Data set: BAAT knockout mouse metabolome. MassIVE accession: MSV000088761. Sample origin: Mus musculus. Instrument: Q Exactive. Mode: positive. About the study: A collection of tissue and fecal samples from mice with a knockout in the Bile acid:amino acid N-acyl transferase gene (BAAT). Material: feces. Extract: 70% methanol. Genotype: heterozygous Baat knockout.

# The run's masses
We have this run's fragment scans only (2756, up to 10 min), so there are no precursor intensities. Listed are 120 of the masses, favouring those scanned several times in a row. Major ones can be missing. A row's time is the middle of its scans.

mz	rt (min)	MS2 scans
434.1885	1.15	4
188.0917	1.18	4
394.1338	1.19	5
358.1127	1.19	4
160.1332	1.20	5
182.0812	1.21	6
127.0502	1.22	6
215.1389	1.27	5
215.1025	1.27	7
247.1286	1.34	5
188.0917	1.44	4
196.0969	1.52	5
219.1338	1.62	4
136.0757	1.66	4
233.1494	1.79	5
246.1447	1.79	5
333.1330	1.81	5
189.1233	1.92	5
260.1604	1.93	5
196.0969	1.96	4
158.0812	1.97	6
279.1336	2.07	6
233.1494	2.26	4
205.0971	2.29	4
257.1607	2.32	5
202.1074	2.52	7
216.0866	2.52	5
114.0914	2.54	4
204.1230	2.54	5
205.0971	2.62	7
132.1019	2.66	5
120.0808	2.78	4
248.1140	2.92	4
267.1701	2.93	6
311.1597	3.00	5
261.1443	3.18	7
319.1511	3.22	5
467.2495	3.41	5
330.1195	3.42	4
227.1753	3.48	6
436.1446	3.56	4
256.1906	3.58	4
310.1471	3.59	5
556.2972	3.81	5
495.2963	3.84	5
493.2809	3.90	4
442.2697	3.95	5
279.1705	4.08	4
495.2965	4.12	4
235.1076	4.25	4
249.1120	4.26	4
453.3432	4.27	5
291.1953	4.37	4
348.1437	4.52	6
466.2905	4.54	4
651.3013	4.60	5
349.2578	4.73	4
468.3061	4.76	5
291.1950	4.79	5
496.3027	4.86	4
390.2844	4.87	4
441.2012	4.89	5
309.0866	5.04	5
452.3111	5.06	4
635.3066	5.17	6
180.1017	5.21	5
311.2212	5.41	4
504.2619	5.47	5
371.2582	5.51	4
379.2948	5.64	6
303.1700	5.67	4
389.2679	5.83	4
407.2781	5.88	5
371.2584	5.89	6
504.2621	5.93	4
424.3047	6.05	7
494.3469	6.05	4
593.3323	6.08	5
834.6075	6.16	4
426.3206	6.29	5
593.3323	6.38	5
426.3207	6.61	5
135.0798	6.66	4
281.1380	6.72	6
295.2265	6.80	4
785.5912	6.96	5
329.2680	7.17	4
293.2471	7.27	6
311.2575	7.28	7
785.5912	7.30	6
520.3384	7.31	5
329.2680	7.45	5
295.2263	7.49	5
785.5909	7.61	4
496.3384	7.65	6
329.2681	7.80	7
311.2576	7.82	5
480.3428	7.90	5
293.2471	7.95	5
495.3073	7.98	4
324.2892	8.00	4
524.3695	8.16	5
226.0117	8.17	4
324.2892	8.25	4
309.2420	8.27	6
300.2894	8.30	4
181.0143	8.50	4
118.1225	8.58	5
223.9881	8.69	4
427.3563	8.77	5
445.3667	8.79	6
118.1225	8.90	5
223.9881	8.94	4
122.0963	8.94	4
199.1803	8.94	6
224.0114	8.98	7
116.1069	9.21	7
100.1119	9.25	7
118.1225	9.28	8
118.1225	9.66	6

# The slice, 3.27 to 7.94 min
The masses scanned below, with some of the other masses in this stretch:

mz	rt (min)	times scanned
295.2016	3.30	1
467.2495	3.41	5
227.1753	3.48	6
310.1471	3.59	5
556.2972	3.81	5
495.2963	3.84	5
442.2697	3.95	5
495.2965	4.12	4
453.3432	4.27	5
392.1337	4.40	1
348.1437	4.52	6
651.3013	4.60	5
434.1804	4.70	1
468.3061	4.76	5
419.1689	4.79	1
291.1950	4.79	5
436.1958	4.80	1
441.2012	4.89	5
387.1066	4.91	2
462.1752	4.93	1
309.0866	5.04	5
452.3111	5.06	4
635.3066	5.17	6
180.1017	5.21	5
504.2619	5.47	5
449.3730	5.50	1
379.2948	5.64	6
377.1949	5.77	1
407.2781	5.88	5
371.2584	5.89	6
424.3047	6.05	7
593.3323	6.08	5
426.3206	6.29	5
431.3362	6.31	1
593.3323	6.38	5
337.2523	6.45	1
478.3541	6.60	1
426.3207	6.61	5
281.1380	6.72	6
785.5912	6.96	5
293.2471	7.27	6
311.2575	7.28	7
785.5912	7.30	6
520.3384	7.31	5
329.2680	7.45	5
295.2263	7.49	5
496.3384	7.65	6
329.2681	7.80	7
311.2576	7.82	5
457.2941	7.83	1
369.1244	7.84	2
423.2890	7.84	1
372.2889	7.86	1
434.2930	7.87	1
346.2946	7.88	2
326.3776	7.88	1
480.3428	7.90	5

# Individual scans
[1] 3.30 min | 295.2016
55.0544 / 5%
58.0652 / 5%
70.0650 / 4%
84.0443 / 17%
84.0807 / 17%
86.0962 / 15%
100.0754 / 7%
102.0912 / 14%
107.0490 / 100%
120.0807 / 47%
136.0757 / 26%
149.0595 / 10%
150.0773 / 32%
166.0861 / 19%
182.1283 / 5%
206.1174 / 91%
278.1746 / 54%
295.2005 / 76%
The ion is C16H27N2O3+. Estimated probability 0.99.
Peak formulas, by exact mass:
- 55.0544: C4H7+
- 58.0652: C3H8N+
- 70.0650: C4H8N+
- 84.0443: C4H6NO+
- 84.0807: C5H10N+
- 86.0962: C5H12N+
- 100.0754: C5H10NO+
- 102.0912: C5H12NO+
- 107.0490: C7H7O+
- 120.0807: C8H10N+
- 136.0757: C8H10NO+
- 149.0595: C9H9O2+
- 166.0861: C9H12NO2+
- 206.1174: C12H16NO2+
- 278.1746: C16H24NO3+
- 295.2005: C16H27N2O3+ (precursor)

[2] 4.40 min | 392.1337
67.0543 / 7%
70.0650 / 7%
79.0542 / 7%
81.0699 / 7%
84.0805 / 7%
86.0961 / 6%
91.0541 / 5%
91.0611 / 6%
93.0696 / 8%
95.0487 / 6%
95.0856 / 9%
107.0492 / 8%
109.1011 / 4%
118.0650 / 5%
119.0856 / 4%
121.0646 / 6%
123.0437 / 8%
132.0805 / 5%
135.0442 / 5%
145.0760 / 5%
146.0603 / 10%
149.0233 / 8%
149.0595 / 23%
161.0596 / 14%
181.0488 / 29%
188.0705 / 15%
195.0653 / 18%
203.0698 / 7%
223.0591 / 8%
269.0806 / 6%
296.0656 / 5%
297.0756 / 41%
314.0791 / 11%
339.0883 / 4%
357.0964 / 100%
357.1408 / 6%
The ion is C19H22NO8+. Estimated probability 0.96.
Peak formulas, by exact mass:
- 67.0543: C5H7+
- 79.0542: C6H7+
- 81.0699: C6H9+
- 91.0541: C7H7+
- 93.0696: C7H9+
- 95.0487: C6H7O+
- 95.0856: C7H11+
- 107.0492: C7H7O+
- 109.1011: C8H13+
- 119.0856: C9H11+
- 121.0646: C8H9O+
- 123.0437: C7H7O2+
- 135.0442: C8H7O2+
- 149.0233: C8H5O3+
- 149.0595: C9H9O2+
- 161.0596: C10H9O2+
- 181.0488: C9H9O4+
- 188.0705: C11H10NO2+
- 195.0653: C10H11O4+
- 203.0698: C12H11O3+
- 223.0591: C11H11O5+
- 269.0806: C16H13O4+
- 297.0756: C17H13O5+
- 314.0791: C17H14O6+•
- 357.0964: C19H17O7+

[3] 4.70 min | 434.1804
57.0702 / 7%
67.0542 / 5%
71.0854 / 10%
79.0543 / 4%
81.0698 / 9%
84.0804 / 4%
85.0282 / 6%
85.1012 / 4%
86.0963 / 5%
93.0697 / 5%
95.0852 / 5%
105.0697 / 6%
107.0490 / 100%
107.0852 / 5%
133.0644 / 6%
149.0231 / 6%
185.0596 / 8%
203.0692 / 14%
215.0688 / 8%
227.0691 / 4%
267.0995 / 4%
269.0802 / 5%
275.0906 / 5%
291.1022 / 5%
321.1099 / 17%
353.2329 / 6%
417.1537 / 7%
Likely formula C22H24O8 ([M+NH4]+, ion C22H28NO8+). Estimated probability 0.93.
Peak formulas, by exact mass:
- 57.0702: C4H9+
- 67.0542: C5H7+
- 71.0854: C5H11+
- 79.0543: C6H7+
- 81.0698: C6H9+
- 85.0282: C4H5O2+
- 85.1012: C6H13+
- 93.0697: C7H9+
- 95.0852: C7H11+
- 105.0697: C8H9+
- 107.0490: C7H7O+
- 107.0852: C8H11+
- 133.0644: C9H9O+
- 149.0231: C8H5O3+
- 185.0596: C12H9O2+
- 203.0692: C12H11O3+
- 227.0691: C14H11O3+
- 269.0802: C16H13O4+
- 275.0906: C15H15O5+
- 291.1022: C19H15O3+
- 417.1537: C22H25O8+

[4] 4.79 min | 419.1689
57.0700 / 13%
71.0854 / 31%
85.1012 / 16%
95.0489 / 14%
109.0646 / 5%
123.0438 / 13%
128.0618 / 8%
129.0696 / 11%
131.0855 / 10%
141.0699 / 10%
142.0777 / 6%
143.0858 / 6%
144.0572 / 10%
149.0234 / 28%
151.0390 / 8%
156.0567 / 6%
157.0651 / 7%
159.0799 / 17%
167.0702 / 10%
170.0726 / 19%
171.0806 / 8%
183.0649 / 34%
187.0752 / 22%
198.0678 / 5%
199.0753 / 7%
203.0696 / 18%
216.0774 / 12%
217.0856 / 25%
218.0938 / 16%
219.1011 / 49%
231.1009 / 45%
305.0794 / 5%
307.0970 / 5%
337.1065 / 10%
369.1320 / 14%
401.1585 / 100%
Likely formula C22H26O8 ([M+H]+, ion C22H27O8+). Estimated probability 0.84.
Peak formulas, by exact mass:
- 57.0700: C4H9+
- 71.0854: C5H11+
- 85.1012: C6H13+
- 95.0489: C6H7O+
- 109.0646: C7H9O+
- 123.0438: C7H7O2+
- 129.0696: C10H9+
- 131.0855: C10H11+
- 141.0699: C11H9+
- 143.0858: C11H11+
- 144.0572: C10H8O+•
- 149.0234: C8H5O3+
- 151.0390: C8H7O3+
- 157.0651: C11H9O+
- 159.0799: C11H11O+
- 167.0702: C9H11O3+
- 170.0726: C12H10O+•
- 171.0806: C12H11O+
- 183.0649: C9H11O4+
- 187.0752: C12H11O2+
- 199.0753: C13H11O2+
- 203.0696: C12H11O3+
- 216.0774: C13H12O3+•
- 217.0856: C13H13O3+
- 218.0938: C13H14O3+•
- 219.1011: C13H15O3+
- 231.1009: C14H15O3+
- 305.0794: C19H13O4+
- 307.0970: C19H15O4+
- 337.1065: C20H17O5+
- 369.1320: C21H21O6+
- 401.1585: C22H25O7+
Ranked candidates for C22H26O8 [M+H]+:
- syringaresinol, COc1cc(C2OCC3C(c4cc(OC)c(O)c(OC)c4)OCC23)cc(OC)c1O 0.17
- COc1cc2c(c(OC)c1O)C1c3c(cc(OC)c(O)c3OC)OCC(C2)C1CO 0.09
- COc1cc2c(c(OC)c1O)OCC1Cc3cc(OC)c(O)c(OC)c3C2C1CO 0.07
- not listed 0.67

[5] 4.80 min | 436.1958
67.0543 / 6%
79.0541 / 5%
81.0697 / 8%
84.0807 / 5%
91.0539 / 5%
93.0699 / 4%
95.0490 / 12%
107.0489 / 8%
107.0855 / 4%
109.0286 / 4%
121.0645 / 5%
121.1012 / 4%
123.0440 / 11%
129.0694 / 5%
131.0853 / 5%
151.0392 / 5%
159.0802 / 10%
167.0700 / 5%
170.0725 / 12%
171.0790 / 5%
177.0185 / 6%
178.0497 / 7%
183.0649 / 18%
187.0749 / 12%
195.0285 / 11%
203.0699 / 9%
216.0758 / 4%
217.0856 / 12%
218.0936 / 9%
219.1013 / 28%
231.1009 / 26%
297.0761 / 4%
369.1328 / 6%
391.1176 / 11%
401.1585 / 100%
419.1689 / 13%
Elutes with scan 4, and the two masses fit one molecule, C22H26O8, as [M+H]+ there and [M+NH4]+ here. That would make the ion C22H30NO8+.
Peak formulas, by exact mass:
- 67.0543: C5H7+
- 79.0541: C6H7+
- 81.0697: C6H9+
- 91.0539: C7H7+
- 93.0699: C7H9+
- 95.0490: C6H7O+
- 107.0489: C7H7O+
- 107.0855: C8H11+
- 109.0286: C6H5O2+
- 121.0645: C8H9O+
- 121.1012: C9H13+
- 123.0440: C7H7O2+
- 129.0694: C10H9+
- 131.0853: C10H11+
- 151.0392: C8H7O3+
- 159.0802: C11H11O+
- 167.0700: C9H11O3+
- 170.0725: C12H10O+•
- 177.0185: C9H5O4+
- 178.0497: C9H8NO3+
- 183.0649: C9H11O4+
- 187.0749: C12H11O2+
- 195.0285: C9H7O5+
- 203.0699: C12H11O3+
- 217.0856: C13H13O3+
- 219.1013: C13H15O3+
- 231.1009: C14H15O3+
- 369.1328: C21H21O6+
- 401.1585: C22H25O7+
- 419.1689: C22H27O8+

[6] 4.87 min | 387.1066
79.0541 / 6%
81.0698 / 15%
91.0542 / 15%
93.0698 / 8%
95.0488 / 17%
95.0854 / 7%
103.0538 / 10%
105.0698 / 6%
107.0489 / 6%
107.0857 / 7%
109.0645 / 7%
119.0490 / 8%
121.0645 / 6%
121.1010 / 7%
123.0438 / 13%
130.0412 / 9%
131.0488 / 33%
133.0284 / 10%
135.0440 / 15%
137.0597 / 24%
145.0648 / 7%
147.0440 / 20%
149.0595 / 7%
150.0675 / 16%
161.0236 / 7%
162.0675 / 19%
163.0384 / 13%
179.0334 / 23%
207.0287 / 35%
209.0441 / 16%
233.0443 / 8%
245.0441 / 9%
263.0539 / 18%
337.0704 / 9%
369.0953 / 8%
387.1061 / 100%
Level 4: C20H18O8 | [M+H]+.
Peak formulas, by exact mass:
- 79.0541: C6H7+
- 81.0698: C6H9+
- 91.0542: C7H7+
- 93.0698: C7H9+
- 95.0488: C6H7O+
- 95.0854: C7H11+
- 103.0538: C8H7+
- 105.0698: C8H9+
- 107.0489: C7H7O+
- 107.0857: C8H11+
- 109.0645: C7H9O+
- 119.0490: C8H7O+
- 121.0645: C8H9O+
- 121.1010: C9H13+
- 123.0438: C7H7O2+
- 130.0412: C9H6O+•
- 131.0488: C9H7O+
- 133.0284: C8H5O2+
- 135.0440: C8H7O2+
- 137.0597: C8H9O2+
- 145.0648: C10H9O+
- 147.0440: C9H7O2+
- 149.0595: C9H9O2+
- 150.0675: C9H10O2+•
- 161.0236: C9H5O3+
- 162.0675: C10H10O2+•
- 163.0384: C9H7O3+
- 179.0334: C9H7O4+
- 207.0287: C10H7O5+
- 209.0441: C10H9O5+
- 233.0443: C12H9O5+
- 245.0441: C13H9O5+
- 263.0539: C13H11O6+
- 337.0704: C19H13O6+
- 369.0953: C20H17O7+
- 387.1061: C20H19O8+ (precursor)

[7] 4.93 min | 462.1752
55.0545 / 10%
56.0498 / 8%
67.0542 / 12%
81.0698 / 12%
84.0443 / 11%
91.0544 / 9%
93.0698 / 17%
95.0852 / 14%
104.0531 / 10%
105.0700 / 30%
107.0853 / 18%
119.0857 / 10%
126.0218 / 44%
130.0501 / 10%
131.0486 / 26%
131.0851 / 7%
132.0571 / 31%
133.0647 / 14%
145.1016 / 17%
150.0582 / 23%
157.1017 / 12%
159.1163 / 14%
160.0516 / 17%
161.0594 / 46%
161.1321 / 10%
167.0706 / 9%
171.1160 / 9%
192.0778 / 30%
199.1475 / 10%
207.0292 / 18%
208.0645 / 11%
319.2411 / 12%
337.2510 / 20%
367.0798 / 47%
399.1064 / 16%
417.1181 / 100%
Likely formula C23H24O9 ([M+NH4]+, ion C23H28NO9+). Estimated probability 0.91.
Peak formulas, by exact mass:
- 55.0545: C4H7+
- 67.0542: C5H7+
- 81.0698: C6H9+
- 91.0544: C7H7+
- 93.0698: C7H9+
- 95.0852: C7H11+
- 105.0700: C8H9+
- 107.0853: C8H11+
- 119.0857: C9H11+
- 131.0486: C9H7O+
- 131.0851: C10H11+
- 132.0571: C9H8O+•
- 133.0647: C9H9O+
- 145.1016: C11H13+
- 157.1017: C12H13+
- 159.1163: C12H15+
- 160.0516: C10H8O2+•
- 161.0594: C10H9O2+
- 161.1321: C12H17+
- 167.0706: C9H11O3+
- 171.1160: C13H15+
- 192.0778: C11H12O3+•
- 199.1475: C15H19+
- 207.0292: C10H7O5+
- 367.0798: C20H15O7+
- 399.1064: C21H19O8+
- 417.1181: C21H21O9+

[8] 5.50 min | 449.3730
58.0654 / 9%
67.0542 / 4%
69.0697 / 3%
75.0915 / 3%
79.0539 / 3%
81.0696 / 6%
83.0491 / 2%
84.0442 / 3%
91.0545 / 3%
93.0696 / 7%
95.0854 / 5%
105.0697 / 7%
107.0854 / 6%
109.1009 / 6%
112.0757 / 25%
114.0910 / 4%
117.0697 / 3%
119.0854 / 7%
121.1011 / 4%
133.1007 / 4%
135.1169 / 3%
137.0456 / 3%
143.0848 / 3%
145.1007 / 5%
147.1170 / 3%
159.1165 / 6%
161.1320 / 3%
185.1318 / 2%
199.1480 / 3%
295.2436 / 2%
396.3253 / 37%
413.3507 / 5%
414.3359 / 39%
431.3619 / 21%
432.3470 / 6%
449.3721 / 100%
Likely formula C27H48N2O3 ([M+H]+, ion C27H49N2O3+). Estimated probability 0.96. Class: Steroids and steroid derivatives.
Peak formulas, by exact mass:
- 58.0654: C3H8N+
- 67.0542: C5H7+
- 69.0697: C5H9+
- 75.0915: C3H11N2+
- 79.0539: C6H7+
- 81.0696: C6H9+
- 83.0491: C5H7O+
- 84.0442: C4H6NO+
- 91.0545: C7H7+
- 93.0696: C7H9+
- 95.0854: C7H11+
- 105.0697: C8H9+
- 107.0854: C8H11+
- 109.1009: C8H13+
- 112.0757: C6H10NO+
- 114.0910: C6H12NO+
- 117.0697: C9H9+
- 119.0854: C9H11+
- 121.1011: C9H13+
- 133.1007: C10H13+
- 135.1169: C10H15+
- 143.0848: C11H11+
- 145.1007: C11H13+
- 147.1170: C11H15+
- 159.1165: C12H15+
- 161.1320: C12H17+
- 185.1318: C14H17+
- 199.1480: C15H19+
- 396.3253: C27H42NO+
- 413.3507: C27H45N2O+
- 414.3359: C27H44NO2+
- 431.3619: C27H47N2O2+
- 432.3470: C27H46NO3+
- 449.3721: C27H49N2O3+ (precursor)
Ranked candidates for C27H48N2O3 [M+H]+:
- CC(CCC(=O)NCCCN)C1CCC2C3CCC4CC(O)CCC4(C)C3CC(O)C12C (in silico) 0.08
- CC(CCC(=O)NCCCN)C1CCC2C3C(O)CC4CCCCC4(C)C3CC(O)C12C (in silico) 0.06
- not listed 0.86

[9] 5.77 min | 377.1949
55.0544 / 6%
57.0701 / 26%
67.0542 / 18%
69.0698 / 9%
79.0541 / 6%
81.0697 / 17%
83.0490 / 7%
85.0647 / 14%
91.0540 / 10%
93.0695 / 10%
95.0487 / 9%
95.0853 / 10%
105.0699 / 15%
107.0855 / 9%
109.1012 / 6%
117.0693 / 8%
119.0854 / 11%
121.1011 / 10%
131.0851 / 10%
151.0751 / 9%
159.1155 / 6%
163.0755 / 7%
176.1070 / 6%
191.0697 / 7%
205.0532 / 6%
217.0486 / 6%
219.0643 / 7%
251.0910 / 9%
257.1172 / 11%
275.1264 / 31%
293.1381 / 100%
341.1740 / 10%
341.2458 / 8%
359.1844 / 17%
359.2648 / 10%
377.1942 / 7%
The ion is C21H29O6+. Estimated probability 0.99.
Peak formulas, by exact mass:
- 55.0544: C4H7+
- 57.0701: C4H9+
- 67.0542: C5H7+
- 69.0698: C5H9+
- 79.0541: C6H7+
- 81.0697: C6H9+
- 83.0490: C5H7O+
- 85.0647: C5H9O+
- 91.0540: C7H7+
- 93.0695: C7H9+
- 95.0487: C6H7O+
- 95.0853: C7H11+
- 105.0699: C8H9+
- 107.0855: C8H11+
- 109.1012: C8H13+
- 117.0693: C9H9+
- 119.0854: C9H11+
- 121.1011: C9H13+
- 131.0851: C10H11+
- 151.0751: C9H11O2+
- 163.0755: C10H11O2+
- 191.0697: C11H11O3+
- 217.0486: C12H9O4+
- 219.0643: C12H11O4+
- 251.0910: C13H15O5+
- 257.1172: C16H17O3+
- 275.1264: C16H19O4+
- 293.1381: C16H21O5+
- 341.1740: C21H25O4+
- 359.1844: C21H27O5+
- 377.1942: C21H29O6+ (precursor)

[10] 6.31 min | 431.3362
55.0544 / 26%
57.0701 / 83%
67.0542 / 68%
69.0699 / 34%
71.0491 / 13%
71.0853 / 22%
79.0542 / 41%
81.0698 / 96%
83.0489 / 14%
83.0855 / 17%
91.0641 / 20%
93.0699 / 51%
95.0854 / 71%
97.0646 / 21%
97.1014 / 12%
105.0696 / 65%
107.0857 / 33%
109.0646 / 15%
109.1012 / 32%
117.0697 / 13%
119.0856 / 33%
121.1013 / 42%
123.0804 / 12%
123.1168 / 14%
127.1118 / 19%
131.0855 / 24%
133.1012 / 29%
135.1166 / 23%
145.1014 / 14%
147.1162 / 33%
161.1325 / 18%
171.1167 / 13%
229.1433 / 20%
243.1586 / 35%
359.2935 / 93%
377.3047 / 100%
Likely formula C24H46O6 ([M+H]+, ion C24H47O6+). Estimated probability 0.96.
Peak formulas, by exact mass:
- 55.0544: C4H7+
- 57.0701: C4H9+
- 67.0542: C5H7+
- 69.0699: C5H9+
- 71.0491: C4H7O+
- 71.0853: C5H11+
- 79.0542: C6H7+
- 81.0698: C6H9+
- 83.0489: C5H7O+
- 83.0855: C6H11+
- 93.0699: C7H9+
- 95.0854: C7H11+
- 97.0646: C6H9O+
- 97.1014: C7H13+
- 105.0696: C8H9+
- 107.0857: C8H11+
- 109.0646: C7H9O+
- 109.1012: C8H13+
- 117.0697: C9H9+
- 119.0856: C9H11+
- 121.1013: C9H13+
- 123.0804: C8H11O+
- 123.1168: C9H15+
- 127.1118: C8H15O+
- 131.0855: C10H11+
- 133.1012: C10H13+
- 135.1166: C10H15+
- 145.1014: C11H13+
- 147.1162: C11H15+
- 161.1325: C12H17+
- 171.1167: C13H15+
- 229.1433: C12H21O4+
- 243.1586: C13H23O4+
- 359.2935: C24H39O2+
- 377.3047: C24H41O3+

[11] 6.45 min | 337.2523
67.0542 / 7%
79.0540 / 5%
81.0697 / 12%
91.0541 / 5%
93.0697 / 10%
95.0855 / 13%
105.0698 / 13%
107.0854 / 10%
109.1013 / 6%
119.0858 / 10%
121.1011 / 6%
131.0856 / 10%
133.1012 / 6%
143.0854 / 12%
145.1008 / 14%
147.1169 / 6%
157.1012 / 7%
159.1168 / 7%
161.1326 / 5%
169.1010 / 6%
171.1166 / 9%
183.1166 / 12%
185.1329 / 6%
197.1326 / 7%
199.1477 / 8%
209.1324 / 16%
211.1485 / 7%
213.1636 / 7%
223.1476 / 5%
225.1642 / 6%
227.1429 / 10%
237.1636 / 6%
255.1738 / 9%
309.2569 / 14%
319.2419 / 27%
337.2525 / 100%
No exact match. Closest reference: 7-hydroxy-10-(hydroxymethyl)-4,8,11,15-tetramethylbicyclo[11.2.0]pentadeca-4,8,14-trien-6-one, CC1=CC(=O)C(O)C(C)=CC(CO)C(C)CC2C=C(C)C2CC1 ([M+H-2H2O]+ 283.2056), shifted by +54.0470 (+C4H6). Ion formula C24H33O+. The scaffold is a hypothesis.
Peak formulas, by exact mass:
- 67.0542: C5H7+
- 79.0540: C6H7+
- 81.0697: C6H9+
- 93.0697: C7H9+
- 95.0855: C7H11+
- 105.0698: C8H9+
- 107.0854: C8H11+
- 109.1013: C8H13+
- 119.0858: C9H11+
- 121.1011: C9H13+
- 131.0856: C10H11+
- 133.1012: C10H13+
- 145.1008: C11H13+
- 147.1169: C11H15+
- 157.1012: C12H13+
- 159.1168: C12H15+
- 161.1326: C12H17+
- 169.1010: C13H13+
- 171.1166: C13H15+
- 183.1166: C14H15+
- 185.1329: C14H17+
- 197.1326: C15H17+
- 199.1477: C15H19+
- 209.1324: C16H17+
- 211.1485: C16H19+
- 213.1636: C16H21+
- 223.1476: C17H19+
- 225.1642: C17H21+
- 227.1429: C16H19O+
- 237.1636: C18H21+
- 255.1738: C18H23O+
- 309.2569: C23H33+
- 319.2419: C24H31+
- 337.2525: C24H33O+ (precursor)

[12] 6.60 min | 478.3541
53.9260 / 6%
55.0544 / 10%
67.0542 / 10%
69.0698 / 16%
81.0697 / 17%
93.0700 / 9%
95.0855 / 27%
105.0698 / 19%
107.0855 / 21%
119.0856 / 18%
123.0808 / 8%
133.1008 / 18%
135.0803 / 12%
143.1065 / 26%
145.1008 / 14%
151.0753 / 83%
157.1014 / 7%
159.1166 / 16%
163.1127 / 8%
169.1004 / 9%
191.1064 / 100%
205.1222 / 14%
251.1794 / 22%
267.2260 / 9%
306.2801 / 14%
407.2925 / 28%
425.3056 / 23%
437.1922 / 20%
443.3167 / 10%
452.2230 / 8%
Likely formula C28H44O5 ([M+NH4]+, ion C28H48NO5+). Estimated probability 0.93. Class: Prenol lipids.
Peak formulas, by exact mass:
- 55.0544: C4H7+
- 67.0542: C5H7+
- 69.0698: C5H9+
- 81.0697: C6H9+
- 93.0700: C7H9+
- 95.0855: C7H11+
- 105.0698: C8H9+
- 107.0855: C8H11+
- 119.0856: C9H11+
- 123.0808: C8H11O+
- 133.1008: C10H13+
- 135.0803: C9H11O+
- 143.1065: C8H15O2+
- 145.1008: C11H13+
- 151.0753: C9H11O2+
- 157.1014: C12H13+
- 159.1166: C12H15+
- 169.1004: C13H13+
- 191.1064: C12H15O2+
- 205.1222: C13H17O2+
- 251.1794: C19H23+
- 306.2801: C20H36NO+
- 407.2925: C28H39O2+
- 425.3056: C28H41O3+
- 443.3167: C28H43O4+

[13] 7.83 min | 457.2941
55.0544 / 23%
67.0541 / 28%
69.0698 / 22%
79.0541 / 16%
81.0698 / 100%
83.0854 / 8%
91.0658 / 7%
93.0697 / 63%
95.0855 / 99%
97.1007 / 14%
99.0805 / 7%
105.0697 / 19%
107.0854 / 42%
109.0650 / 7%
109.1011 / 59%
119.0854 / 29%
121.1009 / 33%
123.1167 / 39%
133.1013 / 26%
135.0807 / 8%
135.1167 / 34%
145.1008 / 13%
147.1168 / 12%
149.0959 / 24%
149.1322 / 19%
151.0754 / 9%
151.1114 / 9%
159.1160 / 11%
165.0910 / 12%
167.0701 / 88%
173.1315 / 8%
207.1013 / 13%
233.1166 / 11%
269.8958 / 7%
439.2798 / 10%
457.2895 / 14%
Ion formula probably C28H41O5+. Estimated probability 0.78.
Peak formulas, by exact mass:
- 55.0544: C4H7+
- 67.0541: C5H7+
- 69.0698: C5H9+
- 79.0541: C6H7+
- 81.0698: C6H9+
- 83.0854: C6H11+
- 93.0697: C7H9+
- 95.0855: C7H11+
- 97.1007: C7H13+
- 99.0805: C6H11O+
- 105.0697: C8H9+
- 107.0854: C8H11+
- 109.0650: C7H9O+
- 109.1011: C8H13+
- 119.0854: C9H11+
- 121.1009: C9H13+
- 123.1167: C9H15+
- 133.1013: C10H13+
- 135.0807: C9H11O+
- 135.1167: C10H15+
- 145.1008: C11H13+
- 147.1168: C11H15+
- 149.0959: C10H13O+
- 149.1322: C11H17+
- 151.0754: C9H11O2+
- 151.1114: C10H15O+
- 159.1160: C12H15+
- 165.0910: C10H13O2+
- 167.0701: C9H11O3+
- 173.1315: C13H17+
- 207.1013: C12H15O3+
- 233.1166: C14H17O3+
- 457.2895: C28H41O5+ (precursor)

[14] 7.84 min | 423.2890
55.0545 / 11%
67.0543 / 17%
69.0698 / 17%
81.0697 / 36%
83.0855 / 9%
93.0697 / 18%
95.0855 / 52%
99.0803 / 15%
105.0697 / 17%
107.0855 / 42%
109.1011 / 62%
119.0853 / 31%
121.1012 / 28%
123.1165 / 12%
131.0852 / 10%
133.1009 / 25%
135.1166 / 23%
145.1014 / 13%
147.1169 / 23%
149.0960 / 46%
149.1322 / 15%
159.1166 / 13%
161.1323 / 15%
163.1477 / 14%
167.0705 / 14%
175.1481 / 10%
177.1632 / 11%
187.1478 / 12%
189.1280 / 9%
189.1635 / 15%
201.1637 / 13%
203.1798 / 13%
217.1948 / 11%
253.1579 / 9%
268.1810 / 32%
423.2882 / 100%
The ion is C28H39O3+. Estimated probability 0.98. Class: Prenol lipids.
Peak formulas, by exact mass:
- 55.0545: C4H7+
- 67.0543: C5H7+
- 69.0698: C5H9+
- 81.0697: C6H9+
- 83.0855: C6H11+
- 93.0697: C7H9+
- 95.0855: C7H11+
- 99.0803: C6H11O+
- 105.0697: C8H9+
- 107.0855: C8H11+
- 109.1011: C8H13+
- 119.0853: C9H11+
- 121.1012: C9H13+
- 123.1165: C9H15+
- 131.0852: C10H11+
- 133.1009: C10H13+
- 135.1166: C10H15+
- 145.1014: C11H13+
- 147.1169: C11H15+
- 149.0960: C10H13O+
- 149.1322: C11H17+
- 159.1166: C12H15+
- 161.1323: C12H17+
- 163.1477: C12H19+
- 167.0705: C9H11O3+
- 175.1481: C13H19+
- 177.1632: C13H21+
- 187.1478: C14H19+
- 189.1280: C13H17O+
- 189.1635: C14H21+
- 201.1637: C15H21+
- 203.1798: C15H23+
- 217.1948: C16H25+
- 253.1579: C18H21O+
- 268.1810: C19H24O+•
- 423.2882: C28H39O3+ (precursor)

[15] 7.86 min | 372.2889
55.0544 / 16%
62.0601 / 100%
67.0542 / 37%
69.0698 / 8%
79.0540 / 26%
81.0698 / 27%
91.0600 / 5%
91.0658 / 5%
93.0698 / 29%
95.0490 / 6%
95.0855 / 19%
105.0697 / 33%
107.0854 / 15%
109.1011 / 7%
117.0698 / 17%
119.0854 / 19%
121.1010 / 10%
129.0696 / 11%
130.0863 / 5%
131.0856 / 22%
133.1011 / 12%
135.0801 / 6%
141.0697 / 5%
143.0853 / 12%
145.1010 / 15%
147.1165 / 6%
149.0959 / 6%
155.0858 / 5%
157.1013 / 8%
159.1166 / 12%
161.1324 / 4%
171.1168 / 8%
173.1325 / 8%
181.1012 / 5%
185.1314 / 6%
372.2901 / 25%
Lipid: NAE 22:6 (C24H37NO2, [M+H]+). Double-bond position and branching are not determined.
Peak formulas, by exact mass:
- 55.0544: C4H7+
- 62.0601: C2H8NO+
- 67.0542: C5H7+
- 69.0698: C5H9+
- 79.0540: C6H7+
- 81.0698: C6H9+
- 93.0698: C7H9+
- 95.0490: C6H7O+
- 95.0855: C7H11+
- 105.0697: C8H9+
- 107.0854: C8H11+
- 109.1011: C8H13+
- 117.0698: C9H9+
- 119.0854: C9H11+
- 121.1010: C9H13+
- 129.0696: C10H9+
- 130.0863: C6H12NO2+
- 131.0856: C10H11+
- 133.1011: C10H13+
- 135.0801: C9H11O+
- 141.0697: C11H9+
- 143.0853: C11H11+
- 145.1010: C11H13+
- 147.1165: C11H15+
- 149.0959: C10H13O+
- 155.0858: C12H11+
- 157.1013: C12H13+
- 159.1166: C12H15+
- 161.1324: C12H17+
- 171.1168: C13H15+
- 173.1325: C13H17+
- 181.1012: C14H13+
- 185.1314: C14H17+
- 372.2901: C24H38NO2+ (precursor)

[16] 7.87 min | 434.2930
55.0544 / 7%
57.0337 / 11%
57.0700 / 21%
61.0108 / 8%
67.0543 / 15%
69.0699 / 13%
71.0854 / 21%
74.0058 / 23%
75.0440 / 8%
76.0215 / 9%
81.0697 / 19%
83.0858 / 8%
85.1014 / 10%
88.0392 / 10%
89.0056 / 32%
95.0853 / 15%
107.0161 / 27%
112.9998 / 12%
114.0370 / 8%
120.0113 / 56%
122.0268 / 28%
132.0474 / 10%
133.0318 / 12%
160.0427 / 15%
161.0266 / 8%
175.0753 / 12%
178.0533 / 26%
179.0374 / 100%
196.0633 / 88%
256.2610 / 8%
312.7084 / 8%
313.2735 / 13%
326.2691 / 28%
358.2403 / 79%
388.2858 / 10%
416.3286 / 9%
Likely formula C22H43NO5S ([M+H]+, ion C22H44NO5S+). Estimated probability 0.98. Class: Carboxylic acids and derivatives.
Peak formulas, by exact mass:
- 55.0544: C4H7+
- 57.0337: C3H5O+
- 57.0700: C4H9+
- 61.0108: C2H5S+
- 67.0543: C5H7+
- 69.0699: C5H9+
- 71.0854: C5H11+
- 74.0058: C2H4NS+
- 75.0440: C3H7O2+
- 76.0215: C2H6NS+
- 81.0697: C6H9+
- 83.0858: C6H11+
- 85.1014: C6H13+
- 88.0392: C3H6NO2+
- 89.0056: C3H5OS+
- 95.0853: C7H11+
- 107.0161: C3H7O2S+
- 114.0370: C5H8NS+
- 120.0113: C3H6NO2S+
- 122.0268: C3H8NO2S+
- 132.0474: C5H10NOS+
- 133.0318: C5H9O2S+
- 160.0427: C6H10NO2S+
- 161.0266: C6H9O3S+
- 175.0753: C11H11O2+
- 178.0533: C6H12NO3S+
- 179.0374: C6H11O4S+
- 196.0633: C6H14NO4S+
- 313.2735: C19H37O3+
- 326.2691: C19H36NO3+
- 358.2403: C19H36NO3S+
Ranked candidates for C22H43NO5S [M+H]+:
- CCCCCCCCCCCCCCCC(=O)NC(CSCC(O)CO)C(=O)O 0.50
- CCCCCCCCCCCCCCCC(=O)NC(CSC(CO)CO)C(=O)O 0.09
- not listed 0.41

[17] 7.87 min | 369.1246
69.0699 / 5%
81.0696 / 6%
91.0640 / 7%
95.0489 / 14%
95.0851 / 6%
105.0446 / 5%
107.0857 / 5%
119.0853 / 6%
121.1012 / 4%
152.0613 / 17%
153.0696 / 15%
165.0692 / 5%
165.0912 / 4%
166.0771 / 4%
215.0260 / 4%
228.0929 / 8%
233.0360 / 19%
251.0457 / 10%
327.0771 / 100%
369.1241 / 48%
Likely formula C21H21O4P ([M+H]+, ion C21H22O4P+). Estimated probability 0.95. Class: Organic phosphoric acids and derivatives.
Peak formulas, by exact mass:
- 69.0699: C5H9+
- 81.0696: C6H9+
- 95.0489: C6H7O+
- 95.0851: C7H11+
- 107.0857: C8H11+
- 119.0853: C9H11+
- 121.1012: C9H13+
- 152.0613: C12H8+•
- 153.0696: C12H9+
- 165.0692: C13H9+
- 233.0360: C12H10O3P+
- 251.0457: C12H12O4P+
- 327.0771: C18H16O4P+
- 369.1241: C21H22O4P+ (precursor)

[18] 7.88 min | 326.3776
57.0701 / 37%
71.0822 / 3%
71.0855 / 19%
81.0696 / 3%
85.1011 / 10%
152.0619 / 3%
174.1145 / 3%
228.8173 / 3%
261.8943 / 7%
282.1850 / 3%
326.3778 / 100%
The ion is C22H48N+. Estimated probability 0.99. Class: Organonitrogen compounds.
Peak formulas, by exact mass:
- 57.0701: C4H9+
- 71.0855: C5H11+
- 85.1011: C6H13+
- 326.3778: C22H48N+ (precursor)

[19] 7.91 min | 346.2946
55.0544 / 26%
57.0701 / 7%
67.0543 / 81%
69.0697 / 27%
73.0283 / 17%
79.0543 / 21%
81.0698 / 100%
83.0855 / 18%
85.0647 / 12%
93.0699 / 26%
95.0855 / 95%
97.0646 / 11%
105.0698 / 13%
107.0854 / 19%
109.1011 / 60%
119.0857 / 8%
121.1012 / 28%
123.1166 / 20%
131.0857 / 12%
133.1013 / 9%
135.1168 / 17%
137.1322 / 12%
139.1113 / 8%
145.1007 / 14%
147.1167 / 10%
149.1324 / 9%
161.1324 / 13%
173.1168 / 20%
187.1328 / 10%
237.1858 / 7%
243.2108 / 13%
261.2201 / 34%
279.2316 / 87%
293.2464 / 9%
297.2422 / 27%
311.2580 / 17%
Likely formula C19H36O4 ([M+NH4]+, ion C19H40NO4+). Estimated probability 0.94.
Peak formulas, by exact mass:
- 55.0544: C4H7+
- 57.0701: C4H9+
- 67.0543: C5H7+
- 69.0697: C5H9+
- 73.0283: C3H5O2+
- 79.0543: C6H7+
- 81.0698: C6H9+
- 83.0855: C6H11+
- 85.0647: C5H9O+
- 93.0699: C7H9+
- 95.0855: C7H11+
- 97.0646: C6H9O+
- 105.0698: C8H9+
- 107.0854: C8H11+
- 109.1011: C8H13+
- 119.0857: C9H11+
- 121.1012: C9H13+
- 123.1166: C9H15+
- 131.0857: C10H11+
- 133.1013: C10H13+
- 135.1168: C10H15+
- 137.1322: C10H17+
- 139.1113: C9H15O+
- 145.1007: C11H13+
- 147.1167: C11H15+
- 149.1324: C11H17+
- 161.1324: C12H17+
- 173.1168: C9H17O3+
- 187.1328: C10H19O3+
- 243.2108: C18H27+
- 261.2201: C18H29O+
- 279.2316: C18H31O2+
- 293.2464: C19H33O2+
- 297.2422: C18H33O3+
- 311.2580: C19H35O3+

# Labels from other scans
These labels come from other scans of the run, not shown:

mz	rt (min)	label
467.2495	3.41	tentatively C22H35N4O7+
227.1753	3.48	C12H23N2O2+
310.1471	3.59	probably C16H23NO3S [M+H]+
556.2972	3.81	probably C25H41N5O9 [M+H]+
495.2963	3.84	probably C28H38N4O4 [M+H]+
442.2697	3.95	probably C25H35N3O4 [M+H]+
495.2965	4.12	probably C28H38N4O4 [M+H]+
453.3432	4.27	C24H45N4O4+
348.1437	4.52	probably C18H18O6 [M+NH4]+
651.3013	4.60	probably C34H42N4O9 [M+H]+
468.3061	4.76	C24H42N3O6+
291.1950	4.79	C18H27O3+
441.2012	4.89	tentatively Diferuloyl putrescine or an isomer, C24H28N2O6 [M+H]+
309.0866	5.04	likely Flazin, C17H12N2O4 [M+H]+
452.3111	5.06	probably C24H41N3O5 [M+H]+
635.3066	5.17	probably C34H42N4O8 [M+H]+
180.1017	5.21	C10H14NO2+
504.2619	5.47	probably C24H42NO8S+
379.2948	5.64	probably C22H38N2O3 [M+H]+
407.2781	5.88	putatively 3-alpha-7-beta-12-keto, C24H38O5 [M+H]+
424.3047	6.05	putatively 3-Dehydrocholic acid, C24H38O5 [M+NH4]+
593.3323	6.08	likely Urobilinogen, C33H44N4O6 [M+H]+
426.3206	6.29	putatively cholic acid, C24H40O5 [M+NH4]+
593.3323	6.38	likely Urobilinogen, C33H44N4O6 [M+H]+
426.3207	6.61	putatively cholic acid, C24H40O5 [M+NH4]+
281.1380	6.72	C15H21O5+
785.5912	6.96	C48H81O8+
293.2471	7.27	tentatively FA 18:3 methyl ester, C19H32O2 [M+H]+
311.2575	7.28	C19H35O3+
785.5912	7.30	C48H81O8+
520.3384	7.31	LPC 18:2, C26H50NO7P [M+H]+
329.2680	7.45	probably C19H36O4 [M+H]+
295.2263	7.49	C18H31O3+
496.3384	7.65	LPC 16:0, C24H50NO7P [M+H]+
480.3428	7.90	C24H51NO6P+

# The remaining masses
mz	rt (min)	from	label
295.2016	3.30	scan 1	C16H27N2O3+
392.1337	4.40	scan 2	C19H22NO8+
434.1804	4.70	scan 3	probably C22H24O8 [M+NH4]+
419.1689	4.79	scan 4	probably C22H26O8 [M+H]+
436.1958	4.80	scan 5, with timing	probably [M+NH4]+ of the molecule that gives 419.1689 (C22H26O8)
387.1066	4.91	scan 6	probably C20H18O8 [M+H]+
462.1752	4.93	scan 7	probably C23H24O9 [M+NH4]+
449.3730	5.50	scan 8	probably C27H48N2O3 [M+H]+
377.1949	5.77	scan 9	C21H29O6+
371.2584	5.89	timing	probably [M+H-2H2O]+ of the molecule that gives 407.2781 (putatively 3-alpha-7-beta-12-keto)
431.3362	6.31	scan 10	probably C24H46O6 [M+H]+
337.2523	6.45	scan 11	C24H33O+
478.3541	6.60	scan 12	probably C28H44O5 [M+NH4]+
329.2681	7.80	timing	probably [M+H]+ of the molecule that gives 346.2946 (C19H36O4)
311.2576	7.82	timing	probably [M+H-H2O]+ of the molecule that gives 346.2946 (C19H36O4)
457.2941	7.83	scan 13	tentatively C28H41O5+
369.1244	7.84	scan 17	probably C21H21O4P [M+H]+
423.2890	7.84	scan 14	C28H39O3+
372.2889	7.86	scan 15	NAE 22:6, C24H37NO2 [M+H]+
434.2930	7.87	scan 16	probably C22H43NO5S [M+H]+
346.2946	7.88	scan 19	probably C19H36O4 [M+NH4]+
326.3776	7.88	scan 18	C22H48N+

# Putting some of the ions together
- At 4.79 min, 2 masses probably come from one molecule, C22H26O8: 419.1689 [M+H]+ and 436.1958 [M+NH4]+.
- At 5.88 min, 2 masses probably come from one molecule, putatively 3-alpha-7-beta-12-keto (C24H38O5): 407.2781 [M+H]+ and 371.2584 [M+H-2H2O]+.
- At 7.88 min, 3 masses probably come from one molecule, C19H36O4: 346.2946 [M+NH4]+, 329.2681 [M+H]+ and 311.2576 [M+H-H2O]+.